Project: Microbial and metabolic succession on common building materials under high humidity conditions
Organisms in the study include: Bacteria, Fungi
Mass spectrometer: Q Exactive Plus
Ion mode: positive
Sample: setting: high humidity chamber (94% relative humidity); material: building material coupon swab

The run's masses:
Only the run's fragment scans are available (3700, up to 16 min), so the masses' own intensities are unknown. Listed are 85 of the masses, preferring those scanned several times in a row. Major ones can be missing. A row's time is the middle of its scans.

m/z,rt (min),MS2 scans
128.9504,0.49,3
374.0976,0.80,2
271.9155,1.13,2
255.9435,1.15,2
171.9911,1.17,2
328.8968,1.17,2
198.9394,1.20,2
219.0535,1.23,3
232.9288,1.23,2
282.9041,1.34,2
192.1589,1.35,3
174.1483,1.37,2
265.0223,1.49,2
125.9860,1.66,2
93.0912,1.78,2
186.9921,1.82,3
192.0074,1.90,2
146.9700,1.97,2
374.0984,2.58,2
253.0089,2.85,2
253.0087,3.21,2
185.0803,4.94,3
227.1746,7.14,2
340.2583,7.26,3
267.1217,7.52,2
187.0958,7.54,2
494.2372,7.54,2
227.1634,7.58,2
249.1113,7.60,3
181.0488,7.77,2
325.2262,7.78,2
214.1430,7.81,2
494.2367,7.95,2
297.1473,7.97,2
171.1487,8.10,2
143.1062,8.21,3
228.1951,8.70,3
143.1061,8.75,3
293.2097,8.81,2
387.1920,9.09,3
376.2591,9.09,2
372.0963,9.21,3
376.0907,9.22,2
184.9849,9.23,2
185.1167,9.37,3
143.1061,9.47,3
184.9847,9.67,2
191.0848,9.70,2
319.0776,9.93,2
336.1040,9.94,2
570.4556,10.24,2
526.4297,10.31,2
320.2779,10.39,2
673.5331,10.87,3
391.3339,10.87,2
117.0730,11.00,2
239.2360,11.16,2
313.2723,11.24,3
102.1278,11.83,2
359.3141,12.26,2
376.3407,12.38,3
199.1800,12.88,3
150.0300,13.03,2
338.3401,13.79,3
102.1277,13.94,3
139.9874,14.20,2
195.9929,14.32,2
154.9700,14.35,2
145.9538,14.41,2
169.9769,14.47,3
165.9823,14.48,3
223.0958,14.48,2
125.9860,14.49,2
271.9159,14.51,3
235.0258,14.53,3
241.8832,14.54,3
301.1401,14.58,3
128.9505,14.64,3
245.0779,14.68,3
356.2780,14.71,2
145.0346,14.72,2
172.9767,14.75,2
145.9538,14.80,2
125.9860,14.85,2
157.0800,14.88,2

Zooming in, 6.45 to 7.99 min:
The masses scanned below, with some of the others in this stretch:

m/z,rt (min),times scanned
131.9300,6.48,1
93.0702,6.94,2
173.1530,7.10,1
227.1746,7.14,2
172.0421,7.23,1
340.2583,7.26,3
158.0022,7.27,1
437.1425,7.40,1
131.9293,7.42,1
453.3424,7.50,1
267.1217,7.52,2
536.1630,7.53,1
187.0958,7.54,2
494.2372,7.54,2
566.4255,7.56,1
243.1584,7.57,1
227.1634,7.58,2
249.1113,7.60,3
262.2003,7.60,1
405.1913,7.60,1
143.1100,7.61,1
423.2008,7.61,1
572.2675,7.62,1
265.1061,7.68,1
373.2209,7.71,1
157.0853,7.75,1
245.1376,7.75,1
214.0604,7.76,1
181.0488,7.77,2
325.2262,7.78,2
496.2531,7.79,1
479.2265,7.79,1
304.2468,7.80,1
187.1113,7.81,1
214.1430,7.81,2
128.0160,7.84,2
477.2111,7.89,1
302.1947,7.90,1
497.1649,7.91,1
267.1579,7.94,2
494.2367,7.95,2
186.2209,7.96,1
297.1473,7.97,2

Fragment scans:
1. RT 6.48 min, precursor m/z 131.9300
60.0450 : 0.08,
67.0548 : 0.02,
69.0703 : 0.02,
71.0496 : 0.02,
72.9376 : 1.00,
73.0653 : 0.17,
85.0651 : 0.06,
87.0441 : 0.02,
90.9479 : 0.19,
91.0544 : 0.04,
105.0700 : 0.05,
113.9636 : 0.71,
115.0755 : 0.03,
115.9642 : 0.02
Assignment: Unknown.

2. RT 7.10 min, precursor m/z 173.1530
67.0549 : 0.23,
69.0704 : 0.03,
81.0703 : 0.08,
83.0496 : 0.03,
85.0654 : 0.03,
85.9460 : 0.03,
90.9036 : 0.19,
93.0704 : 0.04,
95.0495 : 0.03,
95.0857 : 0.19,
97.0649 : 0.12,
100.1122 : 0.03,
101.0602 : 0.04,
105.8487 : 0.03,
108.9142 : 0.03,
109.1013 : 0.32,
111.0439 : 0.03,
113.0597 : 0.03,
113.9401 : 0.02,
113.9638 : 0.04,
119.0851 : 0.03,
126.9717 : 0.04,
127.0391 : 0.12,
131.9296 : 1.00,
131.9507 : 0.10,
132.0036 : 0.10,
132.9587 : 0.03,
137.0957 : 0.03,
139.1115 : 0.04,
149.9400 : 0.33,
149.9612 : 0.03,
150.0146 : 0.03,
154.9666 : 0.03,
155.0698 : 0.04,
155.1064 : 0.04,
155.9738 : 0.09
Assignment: Assigned ions: 109.1013 C8H13+, 67.0549 C5H7+. Ion C10H21O2+, likely [M+H]+ of C10H20O2; structure open. Some main peaks are unassigned, so the spectrum may be mixed.

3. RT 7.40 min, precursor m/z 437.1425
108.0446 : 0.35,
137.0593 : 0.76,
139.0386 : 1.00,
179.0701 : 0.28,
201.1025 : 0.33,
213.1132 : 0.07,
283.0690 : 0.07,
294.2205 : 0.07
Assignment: [M+H]+ of C21H24O10; a weak lead is OCC1OC(Oc2cc(O)c3c(c2)OC(c2ccc(O)cc2)C(O)C3)C(O)C(O)C1O or something close to it.

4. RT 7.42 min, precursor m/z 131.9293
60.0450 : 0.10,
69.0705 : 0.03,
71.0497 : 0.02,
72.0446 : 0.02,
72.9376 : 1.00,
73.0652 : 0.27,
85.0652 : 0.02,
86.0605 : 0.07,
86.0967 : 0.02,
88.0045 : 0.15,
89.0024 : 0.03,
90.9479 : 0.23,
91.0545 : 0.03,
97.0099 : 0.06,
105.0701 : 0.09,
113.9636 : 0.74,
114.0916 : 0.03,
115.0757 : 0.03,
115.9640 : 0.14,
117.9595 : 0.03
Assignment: No confident match or formula.

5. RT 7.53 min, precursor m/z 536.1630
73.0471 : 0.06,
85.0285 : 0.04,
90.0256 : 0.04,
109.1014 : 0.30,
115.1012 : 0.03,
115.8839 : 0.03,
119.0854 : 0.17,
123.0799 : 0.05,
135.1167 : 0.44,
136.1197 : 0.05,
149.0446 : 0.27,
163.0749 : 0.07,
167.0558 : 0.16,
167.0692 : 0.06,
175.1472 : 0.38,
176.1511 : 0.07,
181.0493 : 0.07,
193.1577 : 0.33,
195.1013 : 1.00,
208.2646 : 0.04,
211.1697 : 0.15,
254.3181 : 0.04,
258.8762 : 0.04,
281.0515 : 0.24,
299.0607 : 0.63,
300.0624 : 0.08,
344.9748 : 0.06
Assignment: By mass alone: 135.1167 C10H15+, 119.0854 C9H11+, 109.1014 C8H13+.

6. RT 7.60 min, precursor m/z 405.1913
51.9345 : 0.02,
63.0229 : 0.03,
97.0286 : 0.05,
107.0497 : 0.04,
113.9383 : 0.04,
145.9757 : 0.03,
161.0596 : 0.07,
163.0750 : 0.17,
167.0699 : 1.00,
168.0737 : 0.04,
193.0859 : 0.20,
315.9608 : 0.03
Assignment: Ion C22H29O7+, likely [M+H]+ of C22H28O7; structure open.

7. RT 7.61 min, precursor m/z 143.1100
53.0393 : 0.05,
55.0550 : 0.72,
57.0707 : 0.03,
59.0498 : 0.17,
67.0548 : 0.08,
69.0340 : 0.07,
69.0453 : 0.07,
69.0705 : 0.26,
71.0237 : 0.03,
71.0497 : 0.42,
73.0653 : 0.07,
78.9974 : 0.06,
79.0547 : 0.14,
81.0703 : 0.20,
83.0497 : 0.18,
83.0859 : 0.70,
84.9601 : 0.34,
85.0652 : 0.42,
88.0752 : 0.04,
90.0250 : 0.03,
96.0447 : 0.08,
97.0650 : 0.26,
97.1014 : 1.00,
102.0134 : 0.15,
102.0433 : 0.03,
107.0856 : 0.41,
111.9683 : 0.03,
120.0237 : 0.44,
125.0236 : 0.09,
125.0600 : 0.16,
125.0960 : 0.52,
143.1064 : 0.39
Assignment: Unassigned.

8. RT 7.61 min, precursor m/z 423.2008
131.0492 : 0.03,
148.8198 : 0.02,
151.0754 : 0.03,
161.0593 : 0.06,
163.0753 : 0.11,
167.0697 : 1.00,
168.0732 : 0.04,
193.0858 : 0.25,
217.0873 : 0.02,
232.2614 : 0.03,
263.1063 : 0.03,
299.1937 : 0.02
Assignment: Fragments: 193.0858 C11H13O3+, 167.0697 C9H11O3+, 163.0753 C10H11O2+, 161.0593 C10H9O2+. Tentatively 5,5'-Dimethoxysecoisolariciresinol, COc1cc(CC(CO)C(CO)Cc2cc(OC)c(O)c(OC)c2)cc(OC)c1O (C22H30O8, [M+H]+). Class: Dibenzylbutane lignans.
Ranked candidates for C22H30O8 [M+H]+:
  5,5'-Dimethoxysecoisolariciresinol, COc1cc(CC(CO)C(CO)Cc2cc(OC)c(O)c(OC)c2)cc(OC)c1O, p=53%
  COc1cc(CC(O)C(O)CC(O)CCc2cc(OC)c(O)c(OC)c2)ccc1O, p=4%
  none of these, p=43%

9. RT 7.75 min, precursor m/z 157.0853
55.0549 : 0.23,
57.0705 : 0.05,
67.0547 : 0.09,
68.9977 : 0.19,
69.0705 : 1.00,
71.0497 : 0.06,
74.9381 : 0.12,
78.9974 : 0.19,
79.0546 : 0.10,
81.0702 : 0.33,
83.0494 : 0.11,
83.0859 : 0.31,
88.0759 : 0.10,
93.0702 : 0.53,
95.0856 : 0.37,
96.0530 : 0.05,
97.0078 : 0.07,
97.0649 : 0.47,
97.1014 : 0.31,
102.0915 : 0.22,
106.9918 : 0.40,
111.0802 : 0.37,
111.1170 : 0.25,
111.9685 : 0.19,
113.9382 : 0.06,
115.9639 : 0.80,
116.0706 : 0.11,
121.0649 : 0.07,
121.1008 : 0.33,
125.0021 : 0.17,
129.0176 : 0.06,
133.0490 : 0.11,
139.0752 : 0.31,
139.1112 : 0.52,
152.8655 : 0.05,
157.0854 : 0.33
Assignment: Composition C8H13O3+; not identified further.

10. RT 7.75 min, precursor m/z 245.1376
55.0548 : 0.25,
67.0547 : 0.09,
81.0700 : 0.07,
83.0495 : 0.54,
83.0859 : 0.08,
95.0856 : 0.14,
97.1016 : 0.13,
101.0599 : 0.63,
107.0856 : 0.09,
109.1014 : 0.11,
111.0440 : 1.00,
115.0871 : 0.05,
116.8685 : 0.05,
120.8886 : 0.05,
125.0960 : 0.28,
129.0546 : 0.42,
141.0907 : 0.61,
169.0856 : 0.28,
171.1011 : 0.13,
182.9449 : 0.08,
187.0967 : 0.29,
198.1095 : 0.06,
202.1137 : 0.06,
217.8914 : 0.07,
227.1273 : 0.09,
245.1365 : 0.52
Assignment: Composition C12H21O5+; not identified further.

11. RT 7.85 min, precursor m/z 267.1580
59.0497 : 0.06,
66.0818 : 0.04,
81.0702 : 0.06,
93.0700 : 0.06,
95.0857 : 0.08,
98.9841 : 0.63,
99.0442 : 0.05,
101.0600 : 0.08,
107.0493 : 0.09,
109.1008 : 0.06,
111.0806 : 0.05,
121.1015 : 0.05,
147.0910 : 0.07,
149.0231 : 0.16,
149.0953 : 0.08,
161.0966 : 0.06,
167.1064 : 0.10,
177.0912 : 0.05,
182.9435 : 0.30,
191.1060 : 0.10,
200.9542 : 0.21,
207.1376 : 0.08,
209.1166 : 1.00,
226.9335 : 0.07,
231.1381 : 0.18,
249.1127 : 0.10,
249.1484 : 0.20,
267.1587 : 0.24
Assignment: Fragment formulas: 249.1484 C15H21O3+, 231.1381 C15H19O2+, 209.1166 C12H17O3+. Composition C15H23O4+; not identified further.

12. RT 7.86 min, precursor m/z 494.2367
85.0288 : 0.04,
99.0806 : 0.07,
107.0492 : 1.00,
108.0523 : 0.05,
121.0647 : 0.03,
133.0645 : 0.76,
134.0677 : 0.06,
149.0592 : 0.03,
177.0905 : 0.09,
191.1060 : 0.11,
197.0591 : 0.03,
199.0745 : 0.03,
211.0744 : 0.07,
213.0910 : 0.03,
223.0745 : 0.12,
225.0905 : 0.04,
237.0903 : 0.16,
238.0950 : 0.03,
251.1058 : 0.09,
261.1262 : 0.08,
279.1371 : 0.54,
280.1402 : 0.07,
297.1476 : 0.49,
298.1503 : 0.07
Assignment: Assigned ions: 297.1476 C19H21O3+, 237.0903 C16H13O2+, 133.0645 C9H9O+, 107.0492 C7H7O+. Ion C25H36NO9+, likely [M+NH4]+ of C25H32O9; structure open.

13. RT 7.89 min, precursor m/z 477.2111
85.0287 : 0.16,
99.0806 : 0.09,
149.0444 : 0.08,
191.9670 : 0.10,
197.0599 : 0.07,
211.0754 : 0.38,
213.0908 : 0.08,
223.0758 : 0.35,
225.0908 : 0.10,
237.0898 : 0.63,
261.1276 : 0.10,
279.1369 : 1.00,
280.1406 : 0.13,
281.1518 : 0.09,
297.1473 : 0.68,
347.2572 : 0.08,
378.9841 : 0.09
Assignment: Elutes with scan 12, and the two masses fit one molecule, C25H32O9, as [M+NH4]+ there and [M+H]+ here. That would make the ion C25H33O9+.

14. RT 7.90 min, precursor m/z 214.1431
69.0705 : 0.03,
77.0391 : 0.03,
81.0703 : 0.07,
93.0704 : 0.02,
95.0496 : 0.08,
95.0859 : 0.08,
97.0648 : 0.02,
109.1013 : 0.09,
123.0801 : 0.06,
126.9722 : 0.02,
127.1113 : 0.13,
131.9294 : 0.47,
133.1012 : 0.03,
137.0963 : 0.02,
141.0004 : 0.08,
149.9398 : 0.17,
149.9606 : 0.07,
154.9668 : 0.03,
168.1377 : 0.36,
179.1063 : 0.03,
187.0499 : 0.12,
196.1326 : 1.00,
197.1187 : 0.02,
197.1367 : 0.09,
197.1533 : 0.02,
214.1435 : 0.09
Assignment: Composition C11H20NO3+; not identified further.

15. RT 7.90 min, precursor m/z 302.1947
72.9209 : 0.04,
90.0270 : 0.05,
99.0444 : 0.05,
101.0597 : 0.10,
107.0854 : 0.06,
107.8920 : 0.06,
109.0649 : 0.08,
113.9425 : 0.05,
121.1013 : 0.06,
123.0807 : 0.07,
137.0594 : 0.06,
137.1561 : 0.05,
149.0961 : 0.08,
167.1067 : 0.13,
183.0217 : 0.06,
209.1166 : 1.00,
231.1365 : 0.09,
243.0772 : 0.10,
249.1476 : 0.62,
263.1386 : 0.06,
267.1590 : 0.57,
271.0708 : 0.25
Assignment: Ion C15H28NO5+, likely [M+NH4]+ of C15H24O5; structure open.

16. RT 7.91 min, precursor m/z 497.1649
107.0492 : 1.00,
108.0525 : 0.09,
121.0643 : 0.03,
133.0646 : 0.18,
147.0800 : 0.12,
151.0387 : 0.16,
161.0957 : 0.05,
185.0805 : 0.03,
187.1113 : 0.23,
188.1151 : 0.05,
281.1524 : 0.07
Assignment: Fragments: 187.1113 C13H15O+, 151.0387 C8H7O3+, 133.0646 C9H9O+, 107.0492 C7H7O+. Ion C23H29O12+, likely [M+H]+ of C23H28O12; structure open. Class: Tannins.
Ranked candidates for C23H28O12 [M+H]+:
  COc1cc(C(=O)OCC2OC(Oc3cc(OC)c(OC)c(OC)c3)C(O)C(O)C2O)ccc1O, p=13%
  none of these, p=87%

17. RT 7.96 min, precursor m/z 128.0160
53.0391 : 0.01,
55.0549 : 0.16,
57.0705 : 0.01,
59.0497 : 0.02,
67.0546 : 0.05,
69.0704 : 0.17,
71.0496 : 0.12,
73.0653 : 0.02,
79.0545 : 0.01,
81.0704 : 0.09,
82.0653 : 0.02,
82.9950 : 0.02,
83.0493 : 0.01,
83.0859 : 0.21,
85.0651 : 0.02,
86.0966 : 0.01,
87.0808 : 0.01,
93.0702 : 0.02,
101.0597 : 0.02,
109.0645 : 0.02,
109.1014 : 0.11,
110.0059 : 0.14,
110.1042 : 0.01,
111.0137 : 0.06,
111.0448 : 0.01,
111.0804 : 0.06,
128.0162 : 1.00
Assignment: Losses from the precursor: H2O to 110.0059. Composition C5H6NOS+; not identified further.

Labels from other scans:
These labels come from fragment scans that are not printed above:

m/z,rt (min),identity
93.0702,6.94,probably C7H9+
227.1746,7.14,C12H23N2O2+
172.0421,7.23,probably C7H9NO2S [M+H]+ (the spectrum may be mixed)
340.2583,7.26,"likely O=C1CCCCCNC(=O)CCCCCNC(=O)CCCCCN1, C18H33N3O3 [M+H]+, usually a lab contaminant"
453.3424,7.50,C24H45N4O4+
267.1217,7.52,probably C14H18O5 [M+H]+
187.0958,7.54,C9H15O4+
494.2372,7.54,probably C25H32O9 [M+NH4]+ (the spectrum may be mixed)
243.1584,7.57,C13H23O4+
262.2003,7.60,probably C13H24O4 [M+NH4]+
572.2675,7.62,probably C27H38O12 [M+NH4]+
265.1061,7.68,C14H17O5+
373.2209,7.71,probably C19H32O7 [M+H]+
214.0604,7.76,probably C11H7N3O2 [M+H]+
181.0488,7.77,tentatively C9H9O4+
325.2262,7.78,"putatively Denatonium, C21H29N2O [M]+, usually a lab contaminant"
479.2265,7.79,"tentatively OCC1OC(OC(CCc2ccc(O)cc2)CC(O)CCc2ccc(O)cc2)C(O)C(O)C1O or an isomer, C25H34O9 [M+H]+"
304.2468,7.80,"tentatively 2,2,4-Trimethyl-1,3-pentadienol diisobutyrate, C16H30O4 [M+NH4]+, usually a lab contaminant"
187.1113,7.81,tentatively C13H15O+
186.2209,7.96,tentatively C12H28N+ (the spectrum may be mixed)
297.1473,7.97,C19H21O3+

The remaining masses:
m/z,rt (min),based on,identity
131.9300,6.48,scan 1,unknown
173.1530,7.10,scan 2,probably C10H20O2 [M+H]+ (the spectrum may be mixed)
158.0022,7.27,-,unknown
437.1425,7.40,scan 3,"tentatively OCC1OC(Oc2cc(O)c3c(c2)OC(c2ccc(O)cc2)C(O)C3)C(O)C(O)C1O or an isomer, C21H24O10 [M+H]+"
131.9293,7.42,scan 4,unknown
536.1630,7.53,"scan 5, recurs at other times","unknown (perhaps background, or a peak's tail)"
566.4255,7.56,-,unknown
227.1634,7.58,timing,probably [M+H-H2O]+ of the molecule that gives 262.2003 (C13H24O4)
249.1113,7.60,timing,probably [M+H-H2O]+ of the molecule that gives 267.1217 (C14H18O5)
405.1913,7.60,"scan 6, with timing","probably [M+H-H2O]+ of the molecule that gives 423.2008 (tentatively 5,5'-Dimethoxysecoisolariciresinol)"
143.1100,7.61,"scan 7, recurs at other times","unknown (perhaps background, or a peak's tail)"
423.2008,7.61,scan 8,"tentatively 5,5'-Dimethoxysecoisolariciresinol, C22H30O8 [M+H]+"
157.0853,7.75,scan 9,C8H13O3+
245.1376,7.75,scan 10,C12H21O5+
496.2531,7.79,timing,probably [M+NH4]+ of the molecule that gives 479.2265 (C25H34O9)
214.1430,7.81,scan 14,C11H20NO3+
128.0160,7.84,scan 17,probably C5H6NOS+
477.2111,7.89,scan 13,probably C25H32O9 [M+H]+
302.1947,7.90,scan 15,probably C15H24O5 [M+NH4]+
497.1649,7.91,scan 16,probably C23H28O12 [M+H]+
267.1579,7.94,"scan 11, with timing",probably [M+H-H2O]+ of the molecule that gives 302.1947 (C15H24O5)
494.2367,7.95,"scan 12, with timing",probably [M+NH4]+ of the molecule that gives 477.2111 (C25H32O9)

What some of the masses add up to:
- At 7.52 min, 2 masses probably come from one molecule, C14H18O5: 267.1217 [M+H]+ and 249.1113 [M+H-H2O]+.
- At 7.60 min, 2 masses probably come from one molecule, C13H24O4: 262.2003 [M+NH4]+ and 227.1634 [M+H-H2O]+.
- At 7.61 min, 2 masses probably come from one molecule, tentatively 5,5'-Dimethoxysecoisolariciresinol (C22H30O8): 423.2008 [M+H]+ and 405.1913 [M+H-H2O]+.
- At 7.79 min, 2 masses probably come from one molecule, tentatively OCC1OC(OC(CCc2ccc(O)cc2)CC(O)CCc2ccc(O)cc2)C(O)C(O)C1O or an isomer (C25H34O9): 479.2265 [M+H]+ and 496.2531 [M+NH4]+.
- At 7.89 min, 2 masses probably come from one molecule, C25H32O9: 477.2111 [M+H]+ and 494.2367 [M+NH4]+.
- At 7.90 min, 2 masses probably come from one molecule, C15H24O5: 302.1947 [M+NH4]+ and 267.1579 [M+H-H2O]+.